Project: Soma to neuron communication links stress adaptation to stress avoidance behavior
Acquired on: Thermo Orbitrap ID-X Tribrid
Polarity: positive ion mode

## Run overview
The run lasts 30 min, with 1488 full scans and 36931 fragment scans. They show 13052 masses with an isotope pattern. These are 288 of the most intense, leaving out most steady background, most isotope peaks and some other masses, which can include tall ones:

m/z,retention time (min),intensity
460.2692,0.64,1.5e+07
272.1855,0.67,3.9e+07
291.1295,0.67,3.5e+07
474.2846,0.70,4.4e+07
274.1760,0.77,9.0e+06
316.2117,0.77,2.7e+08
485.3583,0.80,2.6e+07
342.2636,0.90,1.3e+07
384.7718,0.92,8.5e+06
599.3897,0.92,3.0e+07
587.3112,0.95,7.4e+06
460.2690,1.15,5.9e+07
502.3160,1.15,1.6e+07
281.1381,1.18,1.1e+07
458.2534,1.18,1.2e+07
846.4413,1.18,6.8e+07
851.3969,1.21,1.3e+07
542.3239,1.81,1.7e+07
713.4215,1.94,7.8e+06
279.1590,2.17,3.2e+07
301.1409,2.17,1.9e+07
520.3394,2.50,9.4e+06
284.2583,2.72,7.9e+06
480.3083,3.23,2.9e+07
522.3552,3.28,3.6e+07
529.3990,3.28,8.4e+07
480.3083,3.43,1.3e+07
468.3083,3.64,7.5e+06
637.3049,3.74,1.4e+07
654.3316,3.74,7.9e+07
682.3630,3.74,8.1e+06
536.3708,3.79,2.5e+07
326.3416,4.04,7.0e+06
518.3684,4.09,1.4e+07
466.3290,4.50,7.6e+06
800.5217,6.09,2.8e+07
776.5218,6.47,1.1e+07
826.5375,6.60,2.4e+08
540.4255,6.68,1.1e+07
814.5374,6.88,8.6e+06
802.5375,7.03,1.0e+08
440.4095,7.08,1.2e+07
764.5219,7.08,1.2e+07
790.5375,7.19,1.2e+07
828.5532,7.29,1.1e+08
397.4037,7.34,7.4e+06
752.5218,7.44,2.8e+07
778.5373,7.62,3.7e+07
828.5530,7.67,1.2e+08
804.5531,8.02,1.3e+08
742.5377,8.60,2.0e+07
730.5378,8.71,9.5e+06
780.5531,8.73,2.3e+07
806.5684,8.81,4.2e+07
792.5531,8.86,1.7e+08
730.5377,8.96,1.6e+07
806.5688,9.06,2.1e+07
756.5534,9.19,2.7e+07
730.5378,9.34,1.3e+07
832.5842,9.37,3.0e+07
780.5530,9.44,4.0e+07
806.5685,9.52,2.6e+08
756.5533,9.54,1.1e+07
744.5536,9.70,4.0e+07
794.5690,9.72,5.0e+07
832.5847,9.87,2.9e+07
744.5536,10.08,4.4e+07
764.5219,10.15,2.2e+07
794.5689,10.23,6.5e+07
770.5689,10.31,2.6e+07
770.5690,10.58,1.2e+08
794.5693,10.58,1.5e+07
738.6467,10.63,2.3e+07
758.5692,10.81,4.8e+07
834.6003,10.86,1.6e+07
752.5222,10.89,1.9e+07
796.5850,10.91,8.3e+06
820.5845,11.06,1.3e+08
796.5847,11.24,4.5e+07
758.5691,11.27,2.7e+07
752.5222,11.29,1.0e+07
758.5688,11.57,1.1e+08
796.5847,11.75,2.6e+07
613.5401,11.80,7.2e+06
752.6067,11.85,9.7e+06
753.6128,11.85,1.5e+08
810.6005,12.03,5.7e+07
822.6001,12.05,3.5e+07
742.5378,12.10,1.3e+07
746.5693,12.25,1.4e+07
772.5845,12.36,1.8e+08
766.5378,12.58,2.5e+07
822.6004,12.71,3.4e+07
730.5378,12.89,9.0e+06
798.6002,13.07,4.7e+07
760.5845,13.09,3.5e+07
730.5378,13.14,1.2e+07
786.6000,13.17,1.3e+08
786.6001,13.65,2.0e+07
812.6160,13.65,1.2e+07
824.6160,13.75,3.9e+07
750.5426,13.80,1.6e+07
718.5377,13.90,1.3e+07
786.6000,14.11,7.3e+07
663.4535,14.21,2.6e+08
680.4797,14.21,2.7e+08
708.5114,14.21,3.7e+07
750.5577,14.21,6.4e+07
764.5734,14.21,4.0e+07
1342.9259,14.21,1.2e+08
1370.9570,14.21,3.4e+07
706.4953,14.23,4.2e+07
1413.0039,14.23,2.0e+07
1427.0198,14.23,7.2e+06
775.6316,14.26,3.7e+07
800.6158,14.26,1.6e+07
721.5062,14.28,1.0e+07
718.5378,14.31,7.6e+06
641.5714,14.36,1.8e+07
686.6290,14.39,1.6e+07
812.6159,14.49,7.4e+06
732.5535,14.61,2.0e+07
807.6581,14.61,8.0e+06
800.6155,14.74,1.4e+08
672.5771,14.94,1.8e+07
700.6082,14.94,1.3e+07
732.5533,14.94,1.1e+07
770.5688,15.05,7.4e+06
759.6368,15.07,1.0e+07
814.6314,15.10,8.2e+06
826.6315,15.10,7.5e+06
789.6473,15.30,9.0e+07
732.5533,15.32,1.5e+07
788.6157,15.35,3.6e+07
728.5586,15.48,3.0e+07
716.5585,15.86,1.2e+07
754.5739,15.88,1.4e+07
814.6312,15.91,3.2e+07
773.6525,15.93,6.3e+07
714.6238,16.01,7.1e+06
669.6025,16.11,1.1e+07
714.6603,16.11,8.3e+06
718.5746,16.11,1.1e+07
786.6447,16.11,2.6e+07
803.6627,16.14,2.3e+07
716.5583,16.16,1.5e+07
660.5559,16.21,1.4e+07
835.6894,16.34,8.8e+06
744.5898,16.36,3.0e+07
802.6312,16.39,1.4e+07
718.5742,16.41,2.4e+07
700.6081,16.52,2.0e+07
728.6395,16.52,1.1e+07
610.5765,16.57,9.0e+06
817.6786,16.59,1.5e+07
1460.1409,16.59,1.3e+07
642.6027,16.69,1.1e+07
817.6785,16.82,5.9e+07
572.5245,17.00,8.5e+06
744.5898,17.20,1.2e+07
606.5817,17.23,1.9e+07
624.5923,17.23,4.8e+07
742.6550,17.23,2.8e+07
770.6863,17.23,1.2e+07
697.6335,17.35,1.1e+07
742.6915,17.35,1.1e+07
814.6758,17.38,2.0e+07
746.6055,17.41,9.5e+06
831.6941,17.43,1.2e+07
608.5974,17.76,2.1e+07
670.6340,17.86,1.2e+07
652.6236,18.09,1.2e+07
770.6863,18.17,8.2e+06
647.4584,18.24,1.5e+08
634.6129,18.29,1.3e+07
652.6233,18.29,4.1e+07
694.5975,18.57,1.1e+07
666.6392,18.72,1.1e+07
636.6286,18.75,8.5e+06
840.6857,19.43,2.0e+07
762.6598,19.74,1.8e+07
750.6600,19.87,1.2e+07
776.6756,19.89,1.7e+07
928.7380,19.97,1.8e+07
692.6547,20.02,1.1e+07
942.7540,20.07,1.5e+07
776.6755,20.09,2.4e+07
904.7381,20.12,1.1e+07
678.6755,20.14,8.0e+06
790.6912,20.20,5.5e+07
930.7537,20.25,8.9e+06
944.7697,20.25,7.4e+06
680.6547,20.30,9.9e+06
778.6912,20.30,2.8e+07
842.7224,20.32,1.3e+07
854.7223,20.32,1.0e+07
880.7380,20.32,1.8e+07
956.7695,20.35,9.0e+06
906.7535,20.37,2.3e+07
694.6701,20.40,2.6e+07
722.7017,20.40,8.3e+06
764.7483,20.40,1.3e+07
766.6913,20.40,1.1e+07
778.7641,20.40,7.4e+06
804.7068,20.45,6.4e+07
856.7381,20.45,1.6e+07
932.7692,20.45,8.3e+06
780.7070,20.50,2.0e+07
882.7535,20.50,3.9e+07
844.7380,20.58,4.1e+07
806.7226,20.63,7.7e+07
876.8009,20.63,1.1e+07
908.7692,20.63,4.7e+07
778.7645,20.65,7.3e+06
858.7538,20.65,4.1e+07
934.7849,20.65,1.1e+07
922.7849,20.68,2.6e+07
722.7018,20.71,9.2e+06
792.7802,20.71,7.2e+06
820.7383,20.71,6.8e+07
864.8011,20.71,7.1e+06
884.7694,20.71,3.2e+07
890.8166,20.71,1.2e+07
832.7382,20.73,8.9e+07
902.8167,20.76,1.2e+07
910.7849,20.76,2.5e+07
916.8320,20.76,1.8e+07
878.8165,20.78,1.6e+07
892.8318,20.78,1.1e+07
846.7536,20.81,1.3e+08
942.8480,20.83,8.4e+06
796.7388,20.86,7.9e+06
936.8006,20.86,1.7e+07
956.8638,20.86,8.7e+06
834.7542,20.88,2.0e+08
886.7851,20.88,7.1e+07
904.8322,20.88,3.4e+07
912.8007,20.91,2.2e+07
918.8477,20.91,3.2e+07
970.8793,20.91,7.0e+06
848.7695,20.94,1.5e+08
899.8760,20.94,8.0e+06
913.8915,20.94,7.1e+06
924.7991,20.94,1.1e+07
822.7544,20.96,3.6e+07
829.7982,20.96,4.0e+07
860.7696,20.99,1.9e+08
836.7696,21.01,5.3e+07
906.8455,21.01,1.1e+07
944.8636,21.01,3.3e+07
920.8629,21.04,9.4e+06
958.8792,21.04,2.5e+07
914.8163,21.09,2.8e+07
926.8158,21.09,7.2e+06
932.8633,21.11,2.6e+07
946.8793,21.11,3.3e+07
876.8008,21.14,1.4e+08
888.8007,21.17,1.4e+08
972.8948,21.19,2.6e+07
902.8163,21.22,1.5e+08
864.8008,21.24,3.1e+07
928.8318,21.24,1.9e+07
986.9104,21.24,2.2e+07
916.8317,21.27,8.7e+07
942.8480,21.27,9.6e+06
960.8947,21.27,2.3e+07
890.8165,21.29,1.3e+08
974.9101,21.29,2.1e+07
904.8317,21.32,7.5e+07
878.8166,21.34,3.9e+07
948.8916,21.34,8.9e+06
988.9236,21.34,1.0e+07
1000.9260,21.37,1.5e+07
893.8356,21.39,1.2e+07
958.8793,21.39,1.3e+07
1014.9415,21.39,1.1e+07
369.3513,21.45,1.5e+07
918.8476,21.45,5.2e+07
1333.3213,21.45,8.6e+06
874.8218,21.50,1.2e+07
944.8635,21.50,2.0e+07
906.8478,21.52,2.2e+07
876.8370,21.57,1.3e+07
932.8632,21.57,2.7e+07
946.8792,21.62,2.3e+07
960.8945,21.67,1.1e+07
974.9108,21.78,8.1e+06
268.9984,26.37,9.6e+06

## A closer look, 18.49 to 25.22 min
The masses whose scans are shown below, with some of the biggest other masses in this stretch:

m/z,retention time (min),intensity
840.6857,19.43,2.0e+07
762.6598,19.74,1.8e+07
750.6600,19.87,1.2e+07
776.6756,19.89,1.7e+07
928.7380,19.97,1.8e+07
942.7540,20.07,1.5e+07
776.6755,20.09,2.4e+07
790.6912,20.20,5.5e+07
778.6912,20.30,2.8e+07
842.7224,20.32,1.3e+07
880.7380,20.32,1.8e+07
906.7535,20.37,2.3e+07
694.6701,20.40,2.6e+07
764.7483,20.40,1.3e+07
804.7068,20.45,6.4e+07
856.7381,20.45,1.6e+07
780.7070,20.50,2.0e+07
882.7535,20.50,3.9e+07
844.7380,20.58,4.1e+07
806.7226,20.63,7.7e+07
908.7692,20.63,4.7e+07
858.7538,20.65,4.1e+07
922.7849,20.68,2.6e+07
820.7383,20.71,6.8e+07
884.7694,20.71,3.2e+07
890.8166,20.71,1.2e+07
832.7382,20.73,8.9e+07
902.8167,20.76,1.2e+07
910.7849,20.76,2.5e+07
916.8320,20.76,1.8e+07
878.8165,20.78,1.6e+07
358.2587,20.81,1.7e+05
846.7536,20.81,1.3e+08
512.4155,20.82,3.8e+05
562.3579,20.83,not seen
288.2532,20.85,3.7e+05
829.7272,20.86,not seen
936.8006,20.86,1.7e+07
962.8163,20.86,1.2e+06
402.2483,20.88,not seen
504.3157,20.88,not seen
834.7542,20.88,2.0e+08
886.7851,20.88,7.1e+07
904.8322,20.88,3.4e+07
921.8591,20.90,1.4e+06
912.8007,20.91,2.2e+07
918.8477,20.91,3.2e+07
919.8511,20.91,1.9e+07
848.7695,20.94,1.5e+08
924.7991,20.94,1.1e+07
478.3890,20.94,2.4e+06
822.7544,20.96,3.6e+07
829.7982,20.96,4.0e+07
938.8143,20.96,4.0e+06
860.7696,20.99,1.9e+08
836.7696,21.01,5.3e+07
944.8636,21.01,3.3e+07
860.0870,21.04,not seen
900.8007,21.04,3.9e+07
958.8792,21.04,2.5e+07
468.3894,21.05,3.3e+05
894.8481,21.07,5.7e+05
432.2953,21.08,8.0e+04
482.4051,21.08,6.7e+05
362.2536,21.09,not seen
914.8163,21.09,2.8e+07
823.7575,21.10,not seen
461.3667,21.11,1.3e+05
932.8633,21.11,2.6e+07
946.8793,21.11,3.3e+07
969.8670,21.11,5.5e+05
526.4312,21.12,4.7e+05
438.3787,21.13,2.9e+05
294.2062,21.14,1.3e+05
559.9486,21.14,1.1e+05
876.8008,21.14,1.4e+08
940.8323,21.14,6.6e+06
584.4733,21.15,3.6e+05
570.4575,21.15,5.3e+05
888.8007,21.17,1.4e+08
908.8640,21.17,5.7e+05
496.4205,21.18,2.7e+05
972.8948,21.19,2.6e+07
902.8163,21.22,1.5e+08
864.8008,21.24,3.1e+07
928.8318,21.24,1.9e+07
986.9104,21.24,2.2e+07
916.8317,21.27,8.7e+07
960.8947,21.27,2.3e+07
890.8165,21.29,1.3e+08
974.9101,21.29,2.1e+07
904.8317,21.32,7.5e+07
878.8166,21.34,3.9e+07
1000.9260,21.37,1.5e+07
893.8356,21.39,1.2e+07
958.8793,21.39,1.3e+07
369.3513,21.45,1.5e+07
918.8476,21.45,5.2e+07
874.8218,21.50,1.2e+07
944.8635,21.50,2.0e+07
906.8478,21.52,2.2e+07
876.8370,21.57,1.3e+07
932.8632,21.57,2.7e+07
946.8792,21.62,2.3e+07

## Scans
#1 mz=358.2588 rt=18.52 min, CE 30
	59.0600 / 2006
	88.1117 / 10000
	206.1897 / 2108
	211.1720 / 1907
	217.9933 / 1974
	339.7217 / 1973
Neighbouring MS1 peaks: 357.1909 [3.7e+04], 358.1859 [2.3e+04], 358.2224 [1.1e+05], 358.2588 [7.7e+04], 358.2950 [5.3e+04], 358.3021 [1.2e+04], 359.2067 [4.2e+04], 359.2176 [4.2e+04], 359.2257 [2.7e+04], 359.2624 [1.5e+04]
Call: Ion formula probably C19H36NO5+. This scan alone may not settle the call. The spectrum may be mixed.
Peaks: 88.1117 C5H14N+ | 206.1897 C14H24N+

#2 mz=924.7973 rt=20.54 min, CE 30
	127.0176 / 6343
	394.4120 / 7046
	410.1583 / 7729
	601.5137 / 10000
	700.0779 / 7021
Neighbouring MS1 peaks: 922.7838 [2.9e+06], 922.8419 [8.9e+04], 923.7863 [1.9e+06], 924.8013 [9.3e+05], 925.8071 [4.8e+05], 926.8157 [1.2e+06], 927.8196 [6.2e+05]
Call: Ion formula C57H107NNaO6+; adduct and structure open. This ion alone may not settle the call.

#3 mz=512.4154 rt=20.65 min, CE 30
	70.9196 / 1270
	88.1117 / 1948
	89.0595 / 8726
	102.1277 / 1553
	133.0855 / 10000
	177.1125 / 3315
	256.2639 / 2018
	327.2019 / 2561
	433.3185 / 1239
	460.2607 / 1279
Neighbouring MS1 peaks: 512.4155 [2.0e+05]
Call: Ion formula C26H58NO8+; adduct and structure open.
Peaks: 89.0595 C4H9O2+ | 133.0855 C6H13O3+ | 177.1125 C8H17O4+ | 256.2639 C16H34NO+

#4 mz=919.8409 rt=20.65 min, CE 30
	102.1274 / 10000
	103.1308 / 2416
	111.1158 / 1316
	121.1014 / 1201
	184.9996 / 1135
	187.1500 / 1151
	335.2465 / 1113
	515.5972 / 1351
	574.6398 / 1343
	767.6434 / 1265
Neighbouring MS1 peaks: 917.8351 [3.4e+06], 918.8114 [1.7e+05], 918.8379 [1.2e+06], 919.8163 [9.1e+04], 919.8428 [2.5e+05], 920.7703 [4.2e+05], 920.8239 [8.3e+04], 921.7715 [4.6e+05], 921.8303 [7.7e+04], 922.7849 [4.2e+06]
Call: Ion formula C57H111N2O6+; adduct and structure open. This ion alone may not settle the call.
Peaks: 102.1274 C6H16N+ | 111.1158 C8H15+ | 121.1014 C9H13+

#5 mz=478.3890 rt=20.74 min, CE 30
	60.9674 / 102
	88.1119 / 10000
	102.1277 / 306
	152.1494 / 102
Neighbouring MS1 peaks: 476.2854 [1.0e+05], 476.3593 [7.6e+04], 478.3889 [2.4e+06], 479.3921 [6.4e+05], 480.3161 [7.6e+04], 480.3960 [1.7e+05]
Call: Ion formula C29H52NO4+; adduct and structure open. Likely class: Steroids and steroid derivatives.
Peaks: 88.1119 C5H14N+

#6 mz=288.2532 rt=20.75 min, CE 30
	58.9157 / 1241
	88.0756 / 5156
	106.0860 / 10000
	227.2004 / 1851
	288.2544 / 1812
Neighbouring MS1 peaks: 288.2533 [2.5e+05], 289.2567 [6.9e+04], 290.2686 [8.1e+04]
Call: Lauryl diethanolamide, CCCCCCCCCCCC(=O)N(CCO)CCO or a close isomer (C16H33NO3, [M+H]+). Likely class: Fatty Acyls.
Peaks: 88.0756 C4H10NO+ | 106.0860 C4H12NO2+ | 227.2004 C14H27O2+ (C2H7NO lost) | 288.2544 C16H34NO3+ (precursor)
Chance of each structure for C16H33NO3 [M+H]+: 16% Lauryl diethanolamide, CCCCCCCCCCCC(=O)N(CCO)CCO | 84% other

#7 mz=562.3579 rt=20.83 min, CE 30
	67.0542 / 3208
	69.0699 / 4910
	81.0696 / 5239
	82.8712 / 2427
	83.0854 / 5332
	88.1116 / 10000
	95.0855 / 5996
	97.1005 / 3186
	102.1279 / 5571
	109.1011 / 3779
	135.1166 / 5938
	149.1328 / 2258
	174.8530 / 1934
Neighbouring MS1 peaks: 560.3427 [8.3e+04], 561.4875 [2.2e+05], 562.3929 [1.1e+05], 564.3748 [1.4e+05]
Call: Tentative formulas, best first: C28H52NO10+ 0.79. Assuming C28H52NO10+: fragments: 149.1328 C11H17+, 135.1166 C10H15+, 109.1011 C8H13+, 97.1005 C7H13+, 95.0855 C7H11+, 83.0854 C6H11+, 81.0696 C6H9+, 69.0699 C5H9+, 67.0542 C5H7+.

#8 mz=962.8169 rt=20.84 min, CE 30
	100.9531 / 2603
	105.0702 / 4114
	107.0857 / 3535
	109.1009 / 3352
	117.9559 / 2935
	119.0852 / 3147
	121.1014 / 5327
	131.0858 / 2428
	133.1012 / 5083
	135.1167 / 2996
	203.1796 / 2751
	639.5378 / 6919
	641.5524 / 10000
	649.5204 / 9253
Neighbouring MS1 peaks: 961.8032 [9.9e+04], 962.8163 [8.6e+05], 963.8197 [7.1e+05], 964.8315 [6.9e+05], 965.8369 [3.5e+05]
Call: Ion formula C62H108NO6+; adduct and structure open.
Peaks: 105.0702 C8H9+ | 107.0857 C8H11+ | 109.1009 C8H13+ | 119.0852 C9H11+ | 121.1014 C9H13+ | 131.0858 C10H11+ | 133.1012 C10H13+ | 135.1167 C10H15+ | 203.1796 C15H23+ | 641.5524 C45H71NO+•

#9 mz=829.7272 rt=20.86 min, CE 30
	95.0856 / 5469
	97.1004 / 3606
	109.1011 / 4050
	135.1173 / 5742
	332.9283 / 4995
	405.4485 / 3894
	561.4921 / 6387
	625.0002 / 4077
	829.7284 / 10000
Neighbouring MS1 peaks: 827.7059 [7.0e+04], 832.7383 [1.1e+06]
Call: Ion formula probably C53H97O6+.

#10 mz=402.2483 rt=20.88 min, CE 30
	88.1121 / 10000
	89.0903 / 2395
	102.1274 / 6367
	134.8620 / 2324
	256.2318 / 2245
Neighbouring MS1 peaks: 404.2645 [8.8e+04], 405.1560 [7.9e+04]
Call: Low-mass fragments fit 102.1274 C6H16N+, 88.1121 C5H14N+. Tentative formulas, best first: C20H36NO7+ 0.29.

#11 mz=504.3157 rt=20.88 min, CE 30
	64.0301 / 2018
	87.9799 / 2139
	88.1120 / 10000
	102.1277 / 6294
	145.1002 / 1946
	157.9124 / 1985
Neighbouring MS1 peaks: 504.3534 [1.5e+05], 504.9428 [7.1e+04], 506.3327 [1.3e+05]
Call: Low-mass fragments fit 102.1277 C6H16N+, 88.1120 C5H14N+.

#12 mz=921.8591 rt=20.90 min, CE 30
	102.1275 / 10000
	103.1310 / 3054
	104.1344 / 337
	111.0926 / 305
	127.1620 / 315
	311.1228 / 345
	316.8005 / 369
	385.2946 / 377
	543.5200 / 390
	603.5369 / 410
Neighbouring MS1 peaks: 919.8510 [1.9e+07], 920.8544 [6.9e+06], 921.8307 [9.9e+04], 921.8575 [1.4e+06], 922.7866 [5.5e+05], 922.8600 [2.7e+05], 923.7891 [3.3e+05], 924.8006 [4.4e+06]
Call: Ion formula C57H113N2O6+; adduct and structure open. This ion alone may not settle the call.
Peaks: 102.1275 C6H16N+

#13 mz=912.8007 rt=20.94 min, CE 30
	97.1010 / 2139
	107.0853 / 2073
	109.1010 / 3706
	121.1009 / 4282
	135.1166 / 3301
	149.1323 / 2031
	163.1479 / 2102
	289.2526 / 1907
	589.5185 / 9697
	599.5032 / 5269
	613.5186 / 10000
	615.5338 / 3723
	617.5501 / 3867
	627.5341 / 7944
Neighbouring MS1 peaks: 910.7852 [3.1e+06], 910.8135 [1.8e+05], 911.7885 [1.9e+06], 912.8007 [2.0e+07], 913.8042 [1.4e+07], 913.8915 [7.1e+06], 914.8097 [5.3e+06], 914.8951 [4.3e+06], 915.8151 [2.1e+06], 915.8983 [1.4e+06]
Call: Ion formula C58H106NO6+; adduct and structure open. Likely class: Glycerolipids.
Peaks: 97.1010 C7H13+ | 107.0853 C8H11+ | 109.1010 C8H13+ | 121.1009 C9H13+ | 135.1166 C10H15+ | 149.1323 C11H17+ | 163.1479 C12H19+ | 289.2526 C20H33O+ | 589.5185 C38H69O4+ | 599.5032 C39H67O4+ | 613.5186 C40H69O4+ | 615.5338 C40H71O4+ | 617.5501 C40H73O4+ | 627.5341 C41H71O4+

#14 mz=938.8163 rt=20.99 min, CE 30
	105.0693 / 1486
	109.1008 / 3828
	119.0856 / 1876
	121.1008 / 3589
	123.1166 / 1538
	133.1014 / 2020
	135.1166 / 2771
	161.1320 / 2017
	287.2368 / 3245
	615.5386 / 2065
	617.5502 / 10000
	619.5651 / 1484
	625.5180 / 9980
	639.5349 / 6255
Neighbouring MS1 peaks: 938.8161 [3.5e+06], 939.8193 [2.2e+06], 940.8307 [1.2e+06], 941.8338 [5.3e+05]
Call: Level 3: TG 57:6 | C60H104O6 | [M+NH4]+. Sum composition; the individual chains are not resolved.
Peaks: 105.0693 C8H9+ | 109.1008 C8H13+ | 119.0856 C9H11+ | 121.1008 C9H13+ | 123.1166 C9H15+ | 133.1014 C10H13+ | 135.1166 C10H15+ | 161.1320 C12H17+ | 287.2368 C20H31O+ | 617.5502 C40H73O4+ | 619.5651 C40H75O4+ | 625.5180 C41H69O4+ | 639.5349 C42H71O4+

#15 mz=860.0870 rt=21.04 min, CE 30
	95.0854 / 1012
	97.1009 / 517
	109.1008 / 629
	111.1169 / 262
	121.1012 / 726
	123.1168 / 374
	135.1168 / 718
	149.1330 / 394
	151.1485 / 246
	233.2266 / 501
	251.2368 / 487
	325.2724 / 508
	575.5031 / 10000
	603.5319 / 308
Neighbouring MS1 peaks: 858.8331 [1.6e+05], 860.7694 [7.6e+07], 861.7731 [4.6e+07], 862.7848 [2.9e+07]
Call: Low-mass fragments fit 135.1168 C10H15+, 121.1012 C9H13+, 109.1008 C8H13+, 97.1009 C7H13+, 95.0854 C7H11+.

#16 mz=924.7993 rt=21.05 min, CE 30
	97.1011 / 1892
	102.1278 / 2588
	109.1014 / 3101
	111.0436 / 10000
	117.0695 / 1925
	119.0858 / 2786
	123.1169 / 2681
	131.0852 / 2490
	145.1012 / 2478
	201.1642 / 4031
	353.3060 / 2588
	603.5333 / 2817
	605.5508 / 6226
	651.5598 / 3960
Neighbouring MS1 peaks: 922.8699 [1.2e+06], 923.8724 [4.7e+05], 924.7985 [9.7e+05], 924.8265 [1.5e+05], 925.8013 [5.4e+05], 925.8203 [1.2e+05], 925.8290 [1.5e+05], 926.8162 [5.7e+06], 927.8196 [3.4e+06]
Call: Ion formula C59H106NO6+; adduct and structure open. Likely class: Glycerolipids.
Peaks: 97.1011 C7H13+ | 109.1014 C8H13+ | 111.0436 C6H7O2+ | 117.0695 C9H9+ | 119.0858 C9H11+ | 123.1169 C9H15+ | 131.0852 C10H11+ | 145.1012 C11H13+ | 201.1642 C15H21+ | 353.3060 C25H39N+• | 603.5333 C39H71O4+ | 605.5508 C39H73O4+

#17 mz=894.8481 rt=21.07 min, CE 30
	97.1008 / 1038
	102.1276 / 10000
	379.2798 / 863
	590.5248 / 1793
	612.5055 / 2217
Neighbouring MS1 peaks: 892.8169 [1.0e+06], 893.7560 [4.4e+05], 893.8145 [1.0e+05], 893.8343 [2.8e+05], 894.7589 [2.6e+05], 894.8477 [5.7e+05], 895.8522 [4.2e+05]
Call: Ion formula C56H112NO6+; adduct and structure open. Likely class: Glycerolipids.
Peaks: 97.1008 C7H13+

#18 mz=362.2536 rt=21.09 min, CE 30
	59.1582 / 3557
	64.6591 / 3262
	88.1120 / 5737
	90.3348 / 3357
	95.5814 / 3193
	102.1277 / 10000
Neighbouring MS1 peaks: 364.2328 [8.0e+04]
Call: Ion formula C18H36NO6+; adduct and structure open. This ion alone may not settle the call.
Peaks: 88.1120 C5H14N+ | 102.1277 C6H16N+

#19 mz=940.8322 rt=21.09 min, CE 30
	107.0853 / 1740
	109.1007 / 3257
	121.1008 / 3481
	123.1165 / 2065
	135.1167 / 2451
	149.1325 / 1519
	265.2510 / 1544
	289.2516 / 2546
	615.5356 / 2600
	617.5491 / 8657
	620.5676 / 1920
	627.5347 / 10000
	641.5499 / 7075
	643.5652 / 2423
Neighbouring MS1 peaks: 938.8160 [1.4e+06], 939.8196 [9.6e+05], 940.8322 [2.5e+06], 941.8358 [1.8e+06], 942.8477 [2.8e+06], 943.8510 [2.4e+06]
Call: Ion C60H110NO6+, likely [M+NH4]+ of C60H106O6; structure open. Likely class: Glycerolipids.
Peaks: 107.0853 C8H11+ | 109.1007 C8H13+ | 121.1008 C9H13+ | 123.1165 C9H15+ | 135.1167 C10H15+ | 149.1325 C11H17+ | 289.2516 C20H33O+ | 617.5491 C40H73O4+ | 627.5347 C41H71O4+ | 641.5499 C42H73O4+ | 643.5652 C42H75O4+

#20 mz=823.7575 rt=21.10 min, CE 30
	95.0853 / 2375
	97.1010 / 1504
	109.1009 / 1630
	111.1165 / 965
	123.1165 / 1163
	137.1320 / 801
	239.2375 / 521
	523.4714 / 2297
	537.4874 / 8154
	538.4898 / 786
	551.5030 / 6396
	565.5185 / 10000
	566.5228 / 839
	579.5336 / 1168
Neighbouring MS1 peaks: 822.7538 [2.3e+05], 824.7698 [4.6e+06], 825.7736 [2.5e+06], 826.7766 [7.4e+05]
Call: Ion formula probably C51H100NO6+.

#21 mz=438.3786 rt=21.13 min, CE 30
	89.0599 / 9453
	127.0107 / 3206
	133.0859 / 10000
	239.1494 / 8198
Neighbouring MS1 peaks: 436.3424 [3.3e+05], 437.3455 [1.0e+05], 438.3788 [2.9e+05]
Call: Ion formula probably C23H52NO6+. Likely class: Organooxygen compounds.
Peaks: 239.1494 C10H23O6+
Chance of each structure for C23H48O6 [M+NH4]+: 17% 2-[2-[2-[2-(2-tridecoxyethoxy)ethoxy]ethoxy]ethoxy]ethanol, CCCCCCCCCCCCCOCCOCCOCCOCCOCCO | 83% other

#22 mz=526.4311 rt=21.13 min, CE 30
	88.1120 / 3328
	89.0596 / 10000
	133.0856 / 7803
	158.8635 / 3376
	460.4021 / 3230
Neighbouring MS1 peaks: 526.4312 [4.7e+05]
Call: Ion formula probably C27H60NO8+.

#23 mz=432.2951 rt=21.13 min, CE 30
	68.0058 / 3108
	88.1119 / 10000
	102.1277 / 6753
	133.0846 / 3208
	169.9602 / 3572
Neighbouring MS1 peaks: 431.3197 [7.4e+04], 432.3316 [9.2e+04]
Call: Ion formula probably C22H42NO7+. This scan alone may not settle the call.
Peaks: 88.1119 C5H14N+ | 102.1277 C6H16N+

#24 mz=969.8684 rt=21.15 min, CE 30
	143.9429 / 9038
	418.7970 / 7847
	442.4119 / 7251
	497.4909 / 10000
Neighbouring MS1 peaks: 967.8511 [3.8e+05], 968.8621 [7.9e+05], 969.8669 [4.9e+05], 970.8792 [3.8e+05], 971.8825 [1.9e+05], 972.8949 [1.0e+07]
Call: Ion formula probably C62H114NO6+. The selected precursor is its M+1 isotope peak.

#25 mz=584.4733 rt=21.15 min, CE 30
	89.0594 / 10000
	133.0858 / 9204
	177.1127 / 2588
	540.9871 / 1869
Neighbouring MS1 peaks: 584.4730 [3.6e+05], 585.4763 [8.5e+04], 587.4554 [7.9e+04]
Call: [M+NH4]+ of C30H62O9; a weak lead is CCCCCCCCCCCCCCOCCOCCOCCOCCOCCOCCOCCOCCO or something close to it. Likely class: Organooxygen compounds.
Peaks: 89.0594 C4H9O2+ | 133.0858 C6H13O3+ | 177.1127 C8H17O4+

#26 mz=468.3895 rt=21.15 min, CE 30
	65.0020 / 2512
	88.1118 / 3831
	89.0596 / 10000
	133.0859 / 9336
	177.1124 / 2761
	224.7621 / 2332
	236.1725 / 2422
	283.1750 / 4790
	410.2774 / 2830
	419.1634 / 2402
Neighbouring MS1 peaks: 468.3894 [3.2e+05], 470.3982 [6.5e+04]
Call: Ion formula probably C24H54NO7+.
Peaks: 65.0020 C4HO+ | 283.1750 C12H27O7+

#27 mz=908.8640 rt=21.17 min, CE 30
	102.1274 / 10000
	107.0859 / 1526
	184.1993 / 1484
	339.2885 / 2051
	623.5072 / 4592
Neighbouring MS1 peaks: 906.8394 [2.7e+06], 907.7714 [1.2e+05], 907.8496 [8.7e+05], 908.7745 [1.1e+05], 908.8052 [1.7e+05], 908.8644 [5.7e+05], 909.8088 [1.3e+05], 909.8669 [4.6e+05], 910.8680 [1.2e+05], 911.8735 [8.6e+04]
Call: Ion formula C57H114NO6+; adduct and structure open.
Peaks: 107.0859 C8H11+ | 339.2885 C21H39O3+

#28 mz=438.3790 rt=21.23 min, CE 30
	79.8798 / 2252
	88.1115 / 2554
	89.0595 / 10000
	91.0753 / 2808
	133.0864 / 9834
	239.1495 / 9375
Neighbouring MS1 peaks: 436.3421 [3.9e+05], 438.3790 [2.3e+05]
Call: Ion formula C23H52NO6+; adduct and structure open.
Peaks: 91.0753 C4H11O2+

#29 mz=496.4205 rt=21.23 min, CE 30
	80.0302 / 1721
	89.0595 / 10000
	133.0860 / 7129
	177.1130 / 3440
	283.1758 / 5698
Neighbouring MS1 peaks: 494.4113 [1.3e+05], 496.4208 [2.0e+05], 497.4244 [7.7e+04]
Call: Ion C26H58NO7+, likely [M+NH4]+ of C26H54O7; structure open.

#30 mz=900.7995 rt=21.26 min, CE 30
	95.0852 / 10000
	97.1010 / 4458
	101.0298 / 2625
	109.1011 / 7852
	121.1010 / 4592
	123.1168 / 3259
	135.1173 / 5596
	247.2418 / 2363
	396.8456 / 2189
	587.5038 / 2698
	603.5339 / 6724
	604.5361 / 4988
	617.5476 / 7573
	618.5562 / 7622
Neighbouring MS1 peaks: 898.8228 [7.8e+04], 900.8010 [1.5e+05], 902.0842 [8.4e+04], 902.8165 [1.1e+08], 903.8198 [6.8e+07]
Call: Ion C57H106NO6+, likely [M+NH4]+ of C57H102O6; structure open. Likely class: Glycerolipids.
Peaks: 95.0852 C7H11+ | 97.1010 C7H13+ | 109.1011 C8H13+ | 121.1010 C9H13+ | 123.1168 C9H15+ | 135.1173 C10H15+ | 247.2418 C18H31+ | 587.5038 C38H67O4+ | 603.5339 C39H71O4+ | 617.5476 C40H73O4+ | 618.5562 C40H74O4+•

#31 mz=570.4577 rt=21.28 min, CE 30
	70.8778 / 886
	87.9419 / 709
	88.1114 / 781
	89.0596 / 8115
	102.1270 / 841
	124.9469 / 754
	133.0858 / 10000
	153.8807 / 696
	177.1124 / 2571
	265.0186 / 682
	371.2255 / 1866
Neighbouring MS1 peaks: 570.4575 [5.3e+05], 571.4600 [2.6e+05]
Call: Ion C29H64NO9+, likely [M+NH4]+ of C29H60O9; structure open. Likely class: Organooxygen compounds.
Peaks: 89.0596 C4H9O2+ | 133.0858 C6H13O3+ | 177.1124 C8H17O4+
Chance of each structure for C29H60O9 [M+NH4]+: 26% CCCCCCCCCCCC(C)OCCOCCOCCOCCOCCOCCOCCOCCO | 14% CCCCCCCCCCCCCOCCOCCOCCOCCOCCOCCOCCOCCO | 4% CCCCCCCCCCC(CC)OCCOCCOCCOCCOCCOCCOCCOCCO (in silico) | 3% CCCCCCC(CCCCCC)OCCOCCOCCOCCOCCOCCOCCOCCO (in silico) | 53% other

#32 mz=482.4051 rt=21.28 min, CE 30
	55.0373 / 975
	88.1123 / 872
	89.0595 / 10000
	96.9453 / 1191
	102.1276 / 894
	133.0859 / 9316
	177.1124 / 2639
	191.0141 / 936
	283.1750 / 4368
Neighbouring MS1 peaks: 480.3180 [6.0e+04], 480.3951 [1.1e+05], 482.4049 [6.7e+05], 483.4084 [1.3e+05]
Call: Ion C25H56NO7+, likely [M+NH4]+ of C25H52O7; structure open.
Peaks: 283.1750 C12H27O7+
Chance of each structure for C25H52O7 [M+NH4]+: 28% CCCCCCCCCCCCCOCCOCCOCCOCCOCCOCCO | 6% CCCCCCCCCCCC(C)OCCOCCOCCOCCOCCOCCO (in silico) | 66% other

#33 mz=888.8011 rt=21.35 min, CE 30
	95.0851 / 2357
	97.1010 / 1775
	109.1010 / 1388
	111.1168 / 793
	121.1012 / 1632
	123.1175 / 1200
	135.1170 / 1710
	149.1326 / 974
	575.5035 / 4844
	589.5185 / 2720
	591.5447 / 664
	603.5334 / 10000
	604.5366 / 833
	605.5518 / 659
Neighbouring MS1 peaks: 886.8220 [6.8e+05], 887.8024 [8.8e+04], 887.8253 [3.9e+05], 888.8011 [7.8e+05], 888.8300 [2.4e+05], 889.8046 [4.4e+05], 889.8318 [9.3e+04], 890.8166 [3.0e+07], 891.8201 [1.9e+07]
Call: triacylglycerol; TG 53:3; C56H102O6; [M+NH4]+.
Peaks: 95.0851 C7H11+ | 97.1010 C7H13+ | 109.1010 C8H13+ | 111.1168 C8H15+ | 121.1012 C9H13+ | 123.1175 C9H15+ | 135.1170 C10H15+ | 149.1326 C11H17+ | 575.5035 C37H67O4+ | 589.5185 C38H69O4+ | 603.5334 C39H71O4+

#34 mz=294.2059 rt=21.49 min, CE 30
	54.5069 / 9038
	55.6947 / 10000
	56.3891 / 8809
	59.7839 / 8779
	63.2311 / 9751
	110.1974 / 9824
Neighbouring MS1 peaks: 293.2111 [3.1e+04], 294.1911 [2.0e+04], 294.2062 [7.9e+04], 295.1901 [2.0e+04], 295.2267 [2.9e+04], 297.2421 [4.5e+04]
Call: Ion formula C17H28NO3+; adduct and structure open. This scan alone may not settle the call. Much of the strong signal is not assigned to this ion.

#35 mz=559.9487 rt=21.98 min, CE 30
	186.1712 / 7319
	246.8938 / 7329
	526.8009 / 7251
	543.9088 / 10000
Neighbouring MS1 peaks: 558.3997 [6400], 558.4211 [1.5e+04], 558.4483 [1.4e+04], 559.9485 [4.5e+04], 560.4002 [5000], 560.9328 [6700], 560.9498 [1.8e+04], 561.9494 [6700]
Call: Reads as inorganic or metal-containing ion.

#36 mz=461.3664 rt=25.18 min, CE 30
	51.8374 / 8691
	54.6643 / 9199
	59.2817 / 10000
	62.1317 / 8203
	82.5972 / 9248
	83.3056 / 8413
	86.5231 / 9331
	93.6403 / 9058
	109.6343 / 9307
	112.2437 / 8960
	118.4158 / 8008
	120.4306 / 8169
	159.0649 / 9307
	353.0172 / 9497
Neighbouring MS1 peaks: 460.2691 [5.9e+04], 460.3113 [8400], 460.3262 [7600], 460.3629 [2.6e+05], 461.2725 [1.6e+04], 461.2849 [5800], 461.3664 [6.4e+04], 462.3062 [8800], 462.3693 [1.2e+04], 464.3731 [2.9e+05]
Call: Ion formula C25H50NO6+; adduct and structure open. The selected precursor is its M+1 isotope peak.

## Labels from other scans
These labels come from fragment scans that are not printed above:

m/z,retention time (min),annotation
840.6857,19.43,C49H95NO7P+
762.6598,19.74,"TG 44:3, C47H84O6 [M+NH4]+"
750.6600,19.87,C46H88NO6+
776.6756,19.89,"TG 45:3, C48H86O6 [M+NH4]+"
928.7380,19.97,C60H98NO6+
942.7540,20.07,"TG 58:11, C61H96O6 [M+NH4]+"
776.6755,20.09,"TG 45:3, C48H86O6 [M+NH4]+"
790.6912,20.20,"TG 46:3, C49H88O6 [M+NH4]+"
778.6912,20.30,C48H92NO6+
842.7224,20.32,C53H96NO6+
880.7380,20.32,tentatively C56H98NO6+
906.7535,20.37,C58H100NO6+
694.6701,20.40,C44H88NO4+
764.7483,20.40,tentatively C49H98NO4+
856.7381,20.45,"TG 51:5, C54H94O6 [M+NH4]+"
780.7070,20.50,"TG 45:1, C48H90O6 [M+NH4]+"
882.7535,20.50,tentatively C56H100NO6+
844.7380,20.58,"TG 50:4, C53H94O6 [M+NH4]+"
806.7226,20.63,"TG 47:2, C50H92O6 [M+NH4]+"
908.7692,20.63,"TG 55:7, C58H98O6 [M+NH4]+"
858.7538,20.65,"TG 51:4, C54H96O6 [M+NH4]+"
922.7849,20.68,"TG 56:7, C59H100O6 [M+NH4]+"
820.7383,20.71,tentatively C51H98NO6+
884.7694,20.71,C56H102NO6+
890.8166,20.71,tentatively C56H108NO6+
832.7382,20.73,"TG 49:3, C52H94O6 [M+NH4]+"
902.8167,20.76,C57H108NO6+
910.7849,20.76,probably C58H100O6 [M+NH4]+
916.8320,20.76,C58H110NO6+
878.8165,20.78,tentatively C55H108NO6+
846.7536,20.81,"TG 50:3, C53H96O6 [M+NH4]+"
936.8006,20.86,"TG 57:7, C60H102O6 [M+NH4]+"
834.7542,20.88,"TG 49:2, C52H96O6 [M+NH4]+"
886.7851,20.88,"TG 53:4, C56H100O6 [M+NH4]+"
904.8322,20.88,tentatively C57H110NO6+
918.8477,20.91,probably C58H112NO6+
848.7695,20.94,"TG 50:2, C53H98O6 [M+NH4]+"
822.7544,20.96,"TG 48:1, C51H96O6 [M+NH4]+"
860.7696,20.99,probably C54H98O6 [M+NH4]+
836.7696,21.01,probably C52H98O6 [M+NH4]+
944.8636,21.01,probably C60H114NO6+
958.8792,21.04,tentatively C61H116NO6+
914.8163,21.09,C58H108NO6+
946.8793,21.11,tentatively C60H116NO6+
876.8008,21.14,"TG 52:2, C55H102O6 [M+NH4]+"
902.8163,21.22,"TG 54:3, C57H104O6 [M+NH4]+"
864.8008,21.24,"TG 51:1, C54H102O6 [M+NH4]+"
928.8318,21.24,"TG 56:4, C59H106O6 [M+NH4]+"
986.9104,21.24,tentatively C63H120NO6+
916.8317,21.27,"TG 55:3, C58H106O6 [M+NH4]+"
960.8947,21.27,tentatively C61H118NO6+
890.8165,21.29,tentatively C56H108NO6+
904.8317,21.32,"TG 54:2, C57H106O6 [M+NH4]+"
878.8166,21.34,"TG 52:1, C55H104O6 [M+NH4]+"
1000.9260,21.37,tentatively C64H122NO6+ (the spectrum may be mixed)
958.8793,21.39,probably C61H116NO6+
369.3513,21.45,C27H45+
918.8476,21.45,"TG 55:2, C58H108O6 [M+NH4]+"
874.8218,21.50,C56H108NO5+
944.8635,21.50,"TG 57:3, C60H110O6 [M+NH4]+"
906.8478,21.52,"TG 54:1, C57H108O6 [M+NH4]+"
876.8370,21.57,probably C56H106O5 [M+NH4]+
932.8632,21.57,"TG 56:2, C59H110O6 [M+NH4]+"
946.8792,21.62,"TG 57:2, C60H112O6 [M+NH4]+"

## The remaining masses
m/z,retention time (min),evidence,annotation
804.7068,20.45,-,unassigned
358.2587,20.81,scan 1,tentatively C19H36NO5+ (the spectrum may be mixed)
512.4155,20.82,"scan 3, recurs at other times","C26H58NO8+ (perhaps background, or a peak's tail)"
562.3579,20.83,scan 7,unassigned
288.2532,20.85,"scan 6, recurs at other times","Lauryl diethanolamide or an isomer, C16H33NO3 [M+H]+, usually a lab contaminant (perhaps background, or a peak's tail)"
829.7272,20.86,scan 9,"tentatively C53H97O6+ (not in the survey scan, so doubtful)"
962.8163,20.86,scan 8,C62H108NO6+
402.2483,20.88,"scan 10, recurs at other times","unassigned (perhaps background, or a peak's tail)"
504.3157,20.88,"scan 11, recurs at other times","unassigned (perhaps background, or a peak's tail)"
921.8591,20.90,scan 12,probably C57H113N2O6+
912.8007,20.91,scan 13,C58H106NO6+
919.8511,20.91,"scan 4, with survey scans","probably an isotope peak of 918.8477, and not the ion that its scan alone suggests"
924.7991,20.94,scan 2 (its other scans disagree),probably C57H107NNaO6+
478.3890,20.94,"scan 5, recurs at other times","C29H52NO4+ (perhaps background, or a peak's tail)"
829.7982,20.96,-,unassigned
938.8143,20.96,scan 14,"TG 57:6, C60H104O6 [M+NH4]+"
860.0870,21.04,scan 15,unassigned
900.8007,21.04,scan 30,probably C57H102O6 [M+NH4]+
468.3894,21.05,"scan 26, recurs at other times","tentatively C24H54NO7+ (perhaps background, or a peak's tail)"
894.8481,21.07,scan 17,C56H112NO6+
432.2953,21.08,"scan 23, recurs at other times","tentatively C22H42NO7+ (perhaps background, or a peak's tail)"
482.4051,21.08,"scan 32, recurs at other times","probably C25H52O7 [M+NH4]+ (perhaps background, or a peak's tail)"
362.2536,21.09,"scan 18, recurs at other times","probably C18H36NO6+ (not in the survey scan, so doubtful) (perhaps background, or a peak's tail)"
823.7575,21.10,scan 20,"perhaps an isotope peak of C51H100NO6+ (not in the survey scan, so doubtful)"
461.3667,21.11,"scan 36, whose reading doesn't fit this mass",unassigned
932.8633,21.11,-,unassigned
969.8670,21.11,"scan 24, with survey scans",probably an isotope peak of 968.8630
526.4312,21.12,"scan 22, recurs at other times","tentatively C27H60NO8+ (perhaps background, or a peak's tail)"
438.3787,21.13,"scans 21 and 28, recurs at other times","tentatively C23H52NO6+ (perhaps background, or a peak's tail)"
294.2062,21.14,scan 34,probably C17H28NO3+ (the spectrum may be mixed)
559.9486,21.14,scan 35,probably an inorganic or metal-containing ion
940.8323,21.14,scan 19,probably C60H106O6 [M+NH4]+
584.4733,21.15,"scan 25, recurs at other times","tentatively CCCCCCCCCCCCCCOCCOCCOCCOCCOCCOCCOCCOCCO or an isomer, C30H62O9 [M+NH4]+, usually a lab contaminant (perhaps background, or a peak's tail)"
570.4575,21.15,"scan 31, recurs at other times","probably C29H60O9 [M+NH4]+ (perhaps background, or a peak's tail)"
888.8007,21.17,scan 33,"TG 53:3, C56H102O6 [M+NH4]+"
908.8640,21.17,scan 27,C57H114NO6+
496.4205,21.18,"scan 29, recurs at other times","probably C26H54O7 [M+NH4]+ (perhaps background, or a peak's tail)"
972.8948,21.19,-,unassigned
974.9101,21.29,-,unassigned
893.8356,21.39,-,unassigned